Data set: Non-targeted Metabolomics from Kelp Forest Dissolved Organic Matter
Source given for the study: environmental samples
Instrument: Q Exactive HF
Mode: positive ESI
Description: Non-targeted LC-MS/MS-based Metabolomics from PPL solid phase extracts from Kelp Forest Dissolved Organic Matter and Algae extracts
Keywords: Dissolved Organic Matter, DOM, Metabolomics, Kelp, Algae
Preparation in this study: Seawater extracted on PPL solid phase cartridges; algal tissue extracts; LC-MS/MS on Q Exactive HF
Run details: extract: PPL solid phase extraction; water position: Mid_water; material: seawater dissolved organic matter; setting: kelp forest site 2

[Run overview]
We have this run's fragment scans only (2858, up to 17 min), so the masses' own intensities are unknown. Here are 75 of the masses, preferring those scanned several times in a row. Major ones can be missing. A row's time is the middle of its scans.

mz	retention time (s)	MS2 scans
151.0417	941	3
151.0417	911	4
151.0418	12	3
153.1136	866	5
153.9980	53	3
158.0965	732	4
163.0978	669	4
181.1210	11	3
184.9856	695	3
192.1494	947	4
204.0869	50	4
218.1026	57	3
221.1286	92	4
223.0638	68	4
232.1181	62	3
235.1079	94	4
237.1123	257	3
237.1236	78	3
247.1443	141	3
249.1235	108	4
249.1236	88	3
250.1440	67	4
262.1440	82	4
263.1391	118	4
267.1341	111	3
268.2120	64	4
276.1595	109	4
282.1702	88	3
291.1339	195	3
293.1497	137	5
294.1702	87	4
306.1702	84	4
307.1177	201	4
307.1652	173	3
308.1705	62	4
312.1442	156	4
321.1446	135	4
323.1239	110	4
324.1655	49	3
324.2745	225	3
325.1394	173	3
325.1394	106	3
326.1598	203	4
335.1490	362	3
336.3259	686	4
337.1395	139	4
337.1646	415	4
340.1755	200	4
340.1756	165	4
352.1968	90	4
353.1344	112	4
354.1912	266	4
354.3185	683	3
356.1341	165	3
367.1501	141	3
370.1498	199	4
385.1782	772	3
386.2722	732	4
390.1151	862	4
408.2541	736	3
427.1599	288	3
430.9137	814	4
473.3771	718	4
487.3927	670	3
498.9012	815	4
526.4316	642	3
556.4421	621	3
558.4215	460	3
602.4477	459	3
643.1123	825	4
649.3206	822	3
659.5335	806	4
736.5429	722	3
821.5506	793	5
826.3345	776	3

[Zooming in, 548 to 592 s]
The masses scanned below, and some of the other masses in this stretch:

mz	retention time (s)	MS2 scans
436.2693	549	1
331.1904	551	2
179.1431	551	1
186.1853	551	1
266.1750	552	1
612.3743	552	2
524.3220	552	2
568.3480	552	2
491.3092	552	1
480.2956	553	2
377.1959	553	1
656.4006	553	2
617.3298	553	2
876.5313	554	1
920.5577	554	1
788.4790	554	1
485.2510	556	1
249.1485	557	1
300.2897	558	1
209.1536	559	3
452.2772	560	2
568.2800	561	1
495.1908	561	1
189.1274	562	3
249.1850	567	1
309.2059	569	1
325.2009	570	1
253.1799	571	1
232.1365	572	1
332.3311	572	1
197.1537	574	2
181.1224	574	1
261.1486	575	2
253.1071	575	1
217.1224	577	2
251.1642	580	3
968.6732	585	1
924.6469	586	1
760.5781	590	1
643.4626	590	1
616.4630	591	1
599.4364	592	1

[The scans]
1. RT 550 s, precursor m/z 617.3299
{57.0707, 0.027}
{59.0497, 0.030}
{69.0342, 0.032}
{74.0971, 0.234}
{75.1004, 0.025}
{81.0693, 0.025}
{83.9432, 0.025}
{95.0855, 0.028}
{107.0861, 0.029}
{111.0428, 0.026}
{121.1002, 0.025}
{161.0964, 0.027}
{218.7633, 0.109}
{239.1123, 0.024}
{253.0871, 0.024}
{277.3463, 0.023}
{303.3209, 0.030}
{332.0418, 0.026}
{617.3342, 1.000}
Best ion formula, uncertain: C32H50NaO10+. Another ion of the same compound would help confirm this.

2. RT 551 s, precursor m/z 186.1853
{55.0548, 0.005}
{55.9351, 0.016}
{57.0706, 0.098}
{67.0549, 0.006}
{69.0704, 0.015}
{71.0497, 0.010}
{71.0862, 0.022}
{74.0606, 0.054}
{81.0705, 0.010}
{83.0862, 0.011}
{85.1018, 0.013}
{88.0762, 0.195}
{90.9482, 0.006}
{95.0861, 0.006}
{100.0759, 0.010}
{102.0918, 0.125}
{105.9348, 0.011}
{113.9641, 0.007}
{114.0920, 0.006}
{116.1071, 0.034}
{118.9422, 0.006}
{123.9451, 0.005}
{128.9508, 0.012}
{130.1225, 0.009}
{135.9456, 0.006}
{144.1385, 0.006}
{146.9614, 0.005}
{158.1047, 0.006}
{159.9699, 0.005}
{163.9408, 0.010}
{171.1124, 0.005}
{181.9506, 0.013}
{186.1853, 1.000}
[M+H]+ of C11H23NO; probably undecanamide, CCCCCCCCCCC(N)=O or a near isomer. Confidence 0.73. Likely class: Fatty Acyls.
Peak assignments:
- m/z 57.0706 C4H9+
- m/z 69.0704 C5H9+
- m/z 71.0497 C4H7O+
- m/z 71.0862 C5H11+
- m/z 74.0606 C3H8NO+
- m/z 81.0705 C6H9+
- m/z 83.0862 C6H11+
- m/z 85.1018 C6H13+
- m/z 88.0762 C4H10NO+ (loss of C7H14)
- m/z 100.0759 C5H10NO+ (loss of C6H14)
- m/z 102.0918 C5H12NO+ (loss of C6H12)
- m/z 116.1071 C6H14NO+ (loss of C5H10)
- m/z 130.1225 C7H16NO+ (loss of C4H8)
- m/z 186.1853 precursor

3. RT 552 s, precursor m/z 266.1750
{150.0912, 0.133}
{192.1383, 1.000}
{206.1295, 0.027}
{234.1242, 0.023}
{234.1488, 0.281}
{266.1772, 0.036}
Ion C15H24NO3+, likely [M+H]+ of C15H23NO3; structure open. Confidence 0.88.
Peak assignments:
- m/z 150.0912 C9H12NO+
- m/z 192.1383 C12H18NO+ (loss of C3H6O2)
- m/z 234.1488 C14H20NO2+ (loss of CH4O)
- m/z 266.1772 precursor

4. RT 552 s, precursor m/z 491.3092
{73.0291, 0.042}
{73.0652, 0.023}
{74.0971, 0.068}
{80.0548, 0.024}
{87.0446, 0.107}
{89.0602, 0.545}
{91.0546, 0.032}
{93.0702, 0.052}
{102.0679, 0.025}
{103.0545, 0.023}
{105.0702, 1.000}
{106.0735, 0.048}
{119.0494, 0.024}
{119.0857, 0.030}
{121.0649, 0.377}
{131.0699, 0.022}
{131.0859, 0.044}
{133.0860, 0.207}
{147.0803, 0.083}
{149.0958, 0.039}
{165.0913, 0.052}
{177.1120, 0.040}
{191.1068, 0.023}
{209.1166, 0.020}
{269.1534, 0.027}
By mass alone: 133.0860 C6H13O3+, 121.0649 C8H9O+, 105.0702 C8H9+, 93.0702 C7H9+, 89.0602 C4H9O2+, 87.0446 C4H7O2+, 74.0971 C4H12N+.

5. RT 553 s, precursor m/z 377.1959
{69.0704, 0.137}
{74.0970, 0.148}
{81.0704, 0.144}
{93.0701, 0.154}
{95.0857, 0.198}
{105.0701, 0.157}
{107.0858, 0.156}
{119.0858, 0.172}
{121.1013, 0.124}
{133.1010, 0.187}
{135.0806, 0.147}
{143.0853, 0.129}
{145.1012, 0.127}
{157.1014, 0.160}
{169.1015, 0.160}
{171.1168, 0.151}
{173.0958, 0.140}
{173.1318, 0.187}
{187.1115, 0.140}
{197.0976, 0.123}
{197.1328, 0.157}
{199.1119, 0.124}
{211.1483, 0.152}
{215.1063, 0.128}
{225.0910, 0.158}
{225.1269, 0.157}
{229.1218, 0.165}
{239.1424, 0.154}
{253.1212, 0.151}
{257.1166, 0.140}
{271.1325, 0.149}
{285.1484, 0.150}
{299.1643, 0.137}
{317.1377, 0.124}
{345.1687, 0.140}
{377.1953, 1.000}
Best ion formula, uncertain: C21H29O6+. Confidence 0.90.
Peak assignments:
- m/z 69.0704 C5H9+
- m/z 81.0704 C6H9+
- m/z 93.0701 C7H9+
- m/z 95.0857 C7H11+
- m/z 105.0701 C8H9+
- m/z 107.0858 C8H11+
- m/z 119.0858 C9H11+
- m/z 121.1013 C9H13+
- m/z 133.1010 C10H13+
- m/z 135.0806 C9H11O+
- m/z 143.0853 C11H11+
- m/z 145.1012 C11H13+
- m/z 157.1014 C12H13+
- m/z 169.1015 C13H13+
- m/z 171.1168 C13H15+
- m/z 173.0958 C12H13O+
- m/z 187.1115 C13H15O+
- m/z 197.0976 C14H13O+
- m/z 197.1328 C15H17+
- m/z 199.1119 C14H15O+
- m/z 211.1483 C16H19+
- m/z 285.1484 C18H21O3+ (loss of C3H8O3)
- m/z 299.1643 C19H23O3+ (loss of C2H6O3)
- m/z 377.1953 precursor

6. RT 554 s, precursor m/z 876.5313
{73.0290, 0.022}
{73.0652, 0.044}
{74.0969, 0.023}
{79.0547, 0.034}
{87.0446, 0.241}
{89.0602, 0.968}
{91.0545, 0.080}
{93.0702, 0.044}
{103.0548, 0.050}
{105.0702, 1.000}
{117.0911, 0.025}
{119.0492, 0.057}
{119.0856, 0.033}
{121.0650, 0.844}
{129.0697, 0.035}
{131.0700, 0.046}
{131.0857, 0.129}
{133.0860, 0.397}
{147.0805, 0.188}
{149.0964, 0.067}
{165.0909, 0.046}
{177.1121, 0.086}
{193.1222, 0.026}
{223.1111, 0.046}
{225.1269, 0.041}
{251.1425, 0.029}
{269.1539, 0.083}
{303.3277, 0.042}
Ion C44H78NO16+, likely [M+NH4]+ of C44H74O16; structure open. Confidence 0.75.
Peak assignments:
- m/z 73.0652 C4H9O+
- m/z 87.0446 C4H7O2+
- m/z 89.0602 C4H9O2+
- m/z 91.0545 C7H7+
- m/z 93.0702 C7H9+
- m/z 103.0548 C8H7+
- m/z 105.0702 C8H9+
- m/z 119.0492 C8H7O+
- m/z 121.0650 C8H9O+
- m/z 131.0700 C6H11O3+
- m/z 131.0857 C10H11+
- m/z 133.0860 C6H13O3+
- m/z 147.0805 C10H11O+
- m/z 149.0964 C10H13O+
- m/z 165.0909 C10H13O2+
- m/z 177.1121 C8H17O4+
- m/z 269.1539 C18H21O2+

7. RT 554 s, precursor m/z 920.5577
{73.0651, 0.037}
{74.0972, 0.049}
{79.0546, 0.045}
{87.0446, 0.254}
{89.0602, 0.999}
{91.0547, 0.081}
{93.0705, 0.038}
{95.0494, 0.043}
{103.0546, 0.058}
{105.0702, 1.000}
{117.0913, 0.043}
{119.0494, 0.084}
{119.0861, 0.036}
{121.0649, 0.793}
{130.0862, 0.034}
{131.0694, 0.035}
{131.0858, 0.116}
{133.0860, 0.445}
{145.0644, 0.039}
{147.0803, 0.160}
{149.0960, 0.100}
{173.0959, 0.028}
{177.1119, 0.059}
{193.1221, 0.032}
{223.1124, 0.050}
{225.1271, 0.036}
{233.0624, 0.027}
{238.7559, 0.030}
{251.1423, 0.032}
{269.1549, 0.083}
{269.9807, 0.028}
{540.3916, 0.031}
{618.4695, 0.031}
Ion C46H82NO17+, likely [M+NH4]+ of C46H78O17; structure open. Confidence 0.78.
Peak assignments:
- m/z 79.0546 C6H7+
- m/z 87.0446 C4H7O2+
- m/z 89.0602 C4H9O2+
- m/z 91.0547 C7H7+
- m/z 95.0494 C6H7O+
- m/z 103.0546 C8H7+
- m/z 105.0702 C8H9+
- m/z 117.0913 C6H13O2+
- m/z 119.0494 C8H7O+
- m/z 121.0649 C8H9O+
- m/z 131.0858 C10H11+
- m/z 133.0860 C6H13O3+
- m/z 147.0803 C10H11O+
- m/z 149.0960 C10H13O+
- m/z 177.1119 C8H17O4+
- m/z 223.1124 C16H15O+
- m/z 269.1549 C18H21O2+

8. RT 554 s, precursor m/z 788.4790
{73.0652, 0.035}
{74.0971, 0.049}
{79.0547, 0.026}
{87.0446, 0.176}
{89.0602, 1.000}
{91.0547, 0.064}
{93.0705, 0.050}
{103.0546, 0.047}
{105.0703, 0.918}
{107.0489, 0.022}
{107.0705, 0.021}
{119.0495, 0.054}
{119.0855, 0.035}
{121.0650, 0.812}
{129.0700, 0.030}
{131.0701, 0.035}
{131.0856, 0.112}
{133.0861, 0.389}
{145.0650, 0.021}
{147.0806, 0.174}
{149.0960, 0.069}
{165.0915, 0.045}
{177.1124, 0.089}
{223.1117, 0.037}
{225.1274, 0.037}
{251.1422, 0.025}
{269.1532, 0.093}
Ion C40H70NO14+, likely [M+NH4]+ of C40H66O14; structure open. Confidence 0.80.
Peak assignments:
- m/z 87.0446 C4H7O2+
- m/z 89.0602 C4H9O2+
- m/z 91.0547 C7H7+
- m/z 93.0705 C7H9+
- m/z 103.0546 C8H7+
- m/z 105.0703 C8H9+
- m/z 119.0495 C8H7O+
- m/z 121.0650 C8H9O+
- m/z 131.0856 C10H11+
- m/z 133.0861 C6H13O3+
- m/z 147.0806 C10H11O+
- m/z 149.0960 C10H13O+
- m/z 165.0915 C10H13O2+
- m/z 177.1124 C8H17O4+

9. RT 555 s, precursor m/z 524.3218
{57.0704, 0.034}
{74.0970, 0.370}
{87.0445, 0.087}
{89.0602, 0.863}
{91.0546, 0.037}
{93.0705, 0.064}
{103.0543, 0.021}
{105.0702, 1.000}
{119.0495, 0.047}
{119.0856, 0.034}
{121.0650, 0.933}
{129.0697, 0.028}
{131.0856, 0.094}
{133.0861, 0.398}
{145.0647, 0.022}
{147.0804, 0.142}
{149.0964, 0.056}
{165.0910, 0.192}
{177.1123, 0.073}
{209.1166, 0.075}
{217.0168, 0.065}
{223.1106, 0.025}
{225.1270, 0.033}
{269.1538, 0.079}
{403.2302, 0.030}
Best ion formula, uncertain: C28H46NO8+. Confidence 0.57.
Peak assignments:
- m/z 87.0445 C4H7O2+
- m/z 93.0705 C7H9+
- m/z 105.0702 C8H9+
- m/z 119.0495 C8H7O+
- m/z 121.0650 C8H9O+
- m/z 131.0856 C10H11+
- m/z 147.0804 C10H11O+
- m/z 149.0964 C10H13O+
- m/z 165.0910 C10H13O2+
- m/z 269.1538 C18H21O2+

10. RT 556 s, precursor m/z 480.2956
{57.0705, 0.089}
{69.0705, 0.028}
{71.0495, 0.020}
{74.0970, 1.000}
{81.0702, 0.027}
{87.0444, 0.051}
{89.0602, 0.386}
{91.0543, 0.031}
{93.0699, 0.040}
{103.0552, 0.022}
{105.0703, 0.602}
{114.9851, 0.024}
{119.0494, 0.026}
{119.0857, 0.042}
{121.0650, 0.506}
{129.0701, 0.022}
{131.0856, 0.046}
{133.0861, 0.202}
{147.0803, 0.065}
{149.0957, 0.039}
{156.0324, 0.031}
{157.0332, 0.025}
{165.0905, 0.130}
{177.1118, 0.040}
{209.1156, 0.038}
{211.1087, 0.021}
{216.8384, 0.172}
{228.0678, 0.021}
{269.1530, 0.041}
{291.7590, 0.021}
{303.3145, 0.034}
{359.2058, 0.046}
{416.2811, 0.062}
The ion is C26H42NO7+. A better scan would help confirm this. Confidence 0.91.
Peak assignments:
- m/z 57.0705 C4H9+
- m/z 87.0444 C4H7O2+
- m/z 105.0703 C8H9+
- m/z 119.0857 C9H11+
- m/z 121.0650 C8H9O+
- m/z 131.0856 C10H11+
- m/z 147.0803 C10H11O+
- m/z 416.2811 C25H38NO4+ (loss of CH2O2 + H2O)

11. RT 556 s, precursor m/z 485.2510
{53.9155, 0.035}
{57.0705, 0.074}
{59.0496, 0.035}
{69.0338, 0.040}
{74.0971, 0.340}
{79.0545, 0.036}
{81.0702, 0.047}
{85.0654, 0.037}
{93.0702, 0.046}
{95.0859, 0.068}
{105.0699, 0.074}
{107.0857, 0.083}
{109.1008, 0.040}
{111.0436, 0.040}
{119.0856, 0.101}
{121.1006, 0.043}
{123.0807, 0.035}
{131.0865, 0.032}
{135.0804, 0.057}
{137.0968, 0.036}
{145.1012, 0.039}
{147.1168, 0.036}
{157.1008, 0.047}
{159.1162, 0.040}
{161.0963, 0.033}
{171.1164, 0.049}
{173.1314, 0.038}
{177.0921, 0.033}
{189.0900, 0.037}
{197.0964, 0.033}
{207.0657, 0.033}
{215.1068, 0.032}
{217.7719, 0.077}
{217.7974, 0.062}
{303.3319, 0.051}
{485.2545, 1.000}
Best ion formula, uncertain: C26H38NaO7+. Confidence 0.54.
Peak assignments:
- m/z 57.0705 C4H9+
- m/z 59.0496 C3H7O+
- m/z 69.0338 C4H5O+
- m/z 79.0545 C6H7+
- m/z 81.0702 C6H9+
- m/z 85.0654 C5H9O+
- m/z 93.0702 C7H9+
- m/z 95.0859 C7H11+
- m/z 105.0699 C8H9+
- m/z 107.0857 C8H11+
- m/z 109.1008 C8H13+
- m/z 111.0436 C6H7O2+
- m/z 119.0856 C9H11+
- m/z 121.1006 C9H13+
- m/z 123.0807 C8H11O+
- m/z 131.0865 C10H11+
- m/z 135.0804 C9H11O+
- m/z 137.0968 C9H13O+
- m/z 145.1012 C11H13+
- m/z 147.1168 C11H15+
- m/z 157.1008 C12H13+
- m/z 161.0963 C11H13O+
- m/z 171.1164 C13H15+
- m/z 177.0921 C11H13O2+
- m/z 189.0900 C10H14NaO2+
- m/z 197.0964 C14H13O+
- m/z 207.0657 C11H11O4+
- m/z 215.1068 C14H15O2+
- m/z 485.2545 precursor

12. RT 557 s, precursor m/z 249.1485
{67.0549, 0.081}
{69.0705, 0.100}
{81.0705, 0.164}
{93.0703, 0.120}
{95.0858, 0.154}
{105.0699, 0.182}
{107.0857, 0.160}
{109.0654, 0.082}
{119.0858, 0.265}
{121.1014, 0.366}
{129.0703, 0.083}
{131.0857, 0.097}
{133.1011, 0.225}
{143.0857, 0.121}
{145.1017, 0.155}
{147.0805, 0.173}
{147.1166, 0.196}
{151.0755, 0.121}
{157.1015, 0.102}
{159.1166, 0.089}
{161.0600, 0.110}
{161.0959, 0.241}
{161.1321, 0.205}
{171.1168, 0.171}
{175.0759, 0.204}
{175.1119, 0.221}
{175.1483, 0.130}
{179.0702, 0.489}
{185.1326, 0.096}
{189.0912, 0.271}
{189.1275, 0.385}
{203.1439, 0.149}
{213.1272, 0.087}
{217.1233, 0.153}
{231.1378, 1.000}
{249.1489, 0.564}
Ion C15H21O3+, likely [M+H]+ of C15H20O3; structure open. Confidence 0.74.
Peak assignments:
- m/z 67.0549 C5H7+
- m/z 69.0705 C5H9+
- m/z 81.0705 C6H9+
- m/z 93.0703 C7H9+
- m/z 95.0858 C7H11+
- m/z 105.0699 C8H9+
- m/z 107.0857 C8H11+
- m/z 109.0654 C7H9O+
- m/z 119.0858 C9H11+
- m/z 121.1014 C9H13+
- m/z 129.0703 C10H9+
- m/z 131.0857 C10H11+
- m/z 133.1011 C10H13+
- m/z 143.0857 C11H11+
- m/z 145.1017 C11H13+
- m/z 147.0805 C10H11O+
- m/z 147.1166 C11H15+
- m/z 151.0755 C9H11O2+ (loss of C6H10O)
- m/z 157.1015 C12H13+ (loss of C3H8O3)
- m/z 159.1166 C12H15+ (loss of C3H6O3)
- m/z 161.0600 C10H9O2+ (loss of C5H12O)
- m/z 161.0959 C11H13O+ (loss of C4H8O2)
- m/z 161.1321 C12H17+ (loss of C3H4O3)
- m/z 171.1168 C13H15+ (loss of C2H6O3)
- m/z 175.0759 C11H11O2+ (loss of C4H10O)
- m/z 175.1119 C12H15O+ (loss of C3H6O2)
- m/z 175.1483 C13H19+ (loss of C2H2O3)
- m/z 179.0702 C10H11O3+ (loss of C5H10)
- m/z 185.1326 C14H17+ (loss of CH2O2 + H2O)
- m/z 189.0912 C12H13O2+ (loss of C3H8O)
- m/z 189.1275 C13H17O+ (loss of C2H4O2)
- m/z 203.1439 C14H19O+ (loss of CH2O2)
- m/z 213.1272 C15H17O+ (loss of 2 H2O)
- m/z 217.1233 C14H17O2+ (loss of CH4O)
- m/z 231.1378 C15H19O2+ (loss of H2O)
- m/z 249.1489 precursor

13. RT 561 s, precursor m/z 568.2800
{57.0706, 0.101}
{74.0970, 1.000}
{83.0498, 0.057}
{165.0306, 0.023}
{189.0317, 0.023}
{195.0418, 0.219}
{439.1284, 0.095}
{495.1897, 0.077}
By mass alone: 83.0498 C5H7O+, 74.0970 C4H12N+.

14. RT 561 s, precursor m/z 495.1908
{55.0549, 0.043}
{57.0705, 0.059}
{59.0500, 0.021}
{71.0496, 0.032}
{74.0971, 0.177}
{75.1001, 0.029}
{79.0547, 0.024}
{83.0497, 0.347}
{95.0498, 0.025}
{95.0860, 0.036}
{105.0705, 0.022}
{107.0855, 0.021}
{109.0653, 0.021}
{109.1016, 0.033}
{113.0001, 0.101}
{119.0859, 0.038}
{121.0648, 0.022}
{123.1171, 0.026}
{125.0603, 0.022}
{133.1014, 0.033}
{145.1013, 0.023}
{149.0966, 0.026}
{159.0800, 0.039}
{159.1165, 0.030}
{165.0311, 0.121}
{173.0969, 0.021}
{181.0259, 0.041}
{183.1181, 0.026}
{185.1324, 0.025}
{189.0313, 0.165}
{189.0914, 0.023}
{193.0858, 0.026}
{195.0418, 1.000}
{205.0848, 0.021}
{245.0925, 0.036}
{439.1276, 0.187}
Reads as metal adduct ion. A better scan would help confirm this. Confidence 0.70.

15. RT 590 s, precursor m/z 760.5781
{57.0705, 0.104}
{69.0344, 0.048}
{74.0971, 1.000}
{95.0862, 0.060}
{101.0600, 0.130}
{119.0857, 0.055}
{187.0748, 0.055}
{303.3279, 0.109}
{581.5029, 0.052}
By mass alone: 119.0857 C9H11+, 101.0600 C5H9O2+, 95.0862 C7H11+, 74.0971 C4H12N+, 57.0705 C4H9+.

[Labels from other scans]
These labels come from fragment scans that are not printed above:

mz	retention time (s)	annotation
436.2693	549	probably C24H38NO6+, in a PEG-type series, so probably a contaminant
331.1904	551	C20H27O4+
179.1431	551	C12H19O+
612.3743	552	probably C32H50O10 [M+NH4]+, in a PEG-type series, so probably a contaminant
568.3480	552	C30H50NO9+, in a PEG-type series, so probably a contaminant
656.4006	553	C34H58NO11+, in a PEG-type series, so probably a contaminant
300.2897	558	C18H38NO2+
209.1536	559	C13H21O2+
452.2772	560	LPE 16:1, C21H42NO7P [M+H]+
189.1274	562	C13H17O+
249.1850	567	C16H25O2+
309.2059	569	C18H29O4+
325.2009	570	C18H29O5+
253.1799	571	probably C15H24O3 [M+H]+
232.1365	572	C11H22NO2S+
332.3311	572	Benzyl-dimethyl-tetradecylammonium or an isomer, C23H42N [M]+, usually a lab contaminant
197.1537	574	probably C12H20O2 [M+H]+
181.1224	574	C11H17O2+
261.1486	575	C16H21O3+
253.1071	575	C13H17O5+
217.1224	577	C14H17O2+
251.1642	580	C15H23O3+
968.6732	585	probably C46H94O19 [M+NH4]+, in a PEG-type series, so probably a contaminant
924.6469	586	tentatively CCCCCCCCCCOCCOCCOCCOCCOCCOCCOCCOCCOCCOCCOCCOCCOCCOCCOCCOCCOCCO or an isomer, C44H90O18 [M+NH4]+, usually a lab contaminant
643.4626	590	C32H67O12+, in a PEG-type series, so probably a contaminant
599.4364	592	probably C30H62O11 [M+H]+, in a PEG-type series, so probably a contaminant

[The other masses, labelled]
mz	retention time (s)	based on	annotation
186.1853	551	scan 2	likely undecanamide or an isomer, C11H23NO [M+H]+
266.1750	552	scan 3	probably C15H23NO3 [M+H]+
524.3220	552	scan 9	tentatively C28H46NO8+, in a PEG-type series, so probably a contaminant
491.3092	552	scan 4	no label
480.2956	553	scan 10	probably C26H42NO7+, in a PEG-type series, so probably a contaminant
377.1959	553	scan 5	tentatively C21H29O6+
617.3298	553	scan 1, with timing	probably [M+Na]+ of the molecule that gives 612.3743 (C32H50O10), in a PEG-type series, so probably a contaminant
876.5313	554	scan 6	probably C44H74O16 [M+NH4]+
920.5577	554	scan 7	probably C46H78O17 [M+NH4]+
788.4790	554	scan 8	probably C40H66O14 [M+NH4]+
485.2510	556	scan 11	tentatively C26H38NaO7+
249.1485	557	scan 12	probably C15H20O3 [M+H]+
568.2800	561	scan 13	no label
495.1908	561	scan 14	probably a metal adduct ion
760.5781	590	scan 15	no label
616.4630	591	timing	probably [M+NH4]+ of the molecule that gives 599.4364 (C30H62O11), in a PEG-type series, so probably a contaminant

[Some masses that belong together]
- At 552 s, 2 masses probably come from one molecule, C32H50O10, in a PEG-type series, so probably a contaminant: 612.3743 [M+NH4]+ and 617.3298 [M+Na]+.
- At 592 s, 2 masses probably come from one molecule, C30H62O11, in a PEG-type series, so probably a contaminant: 599.4364 [M+H]+ and 616.4630 [M+NH4]+.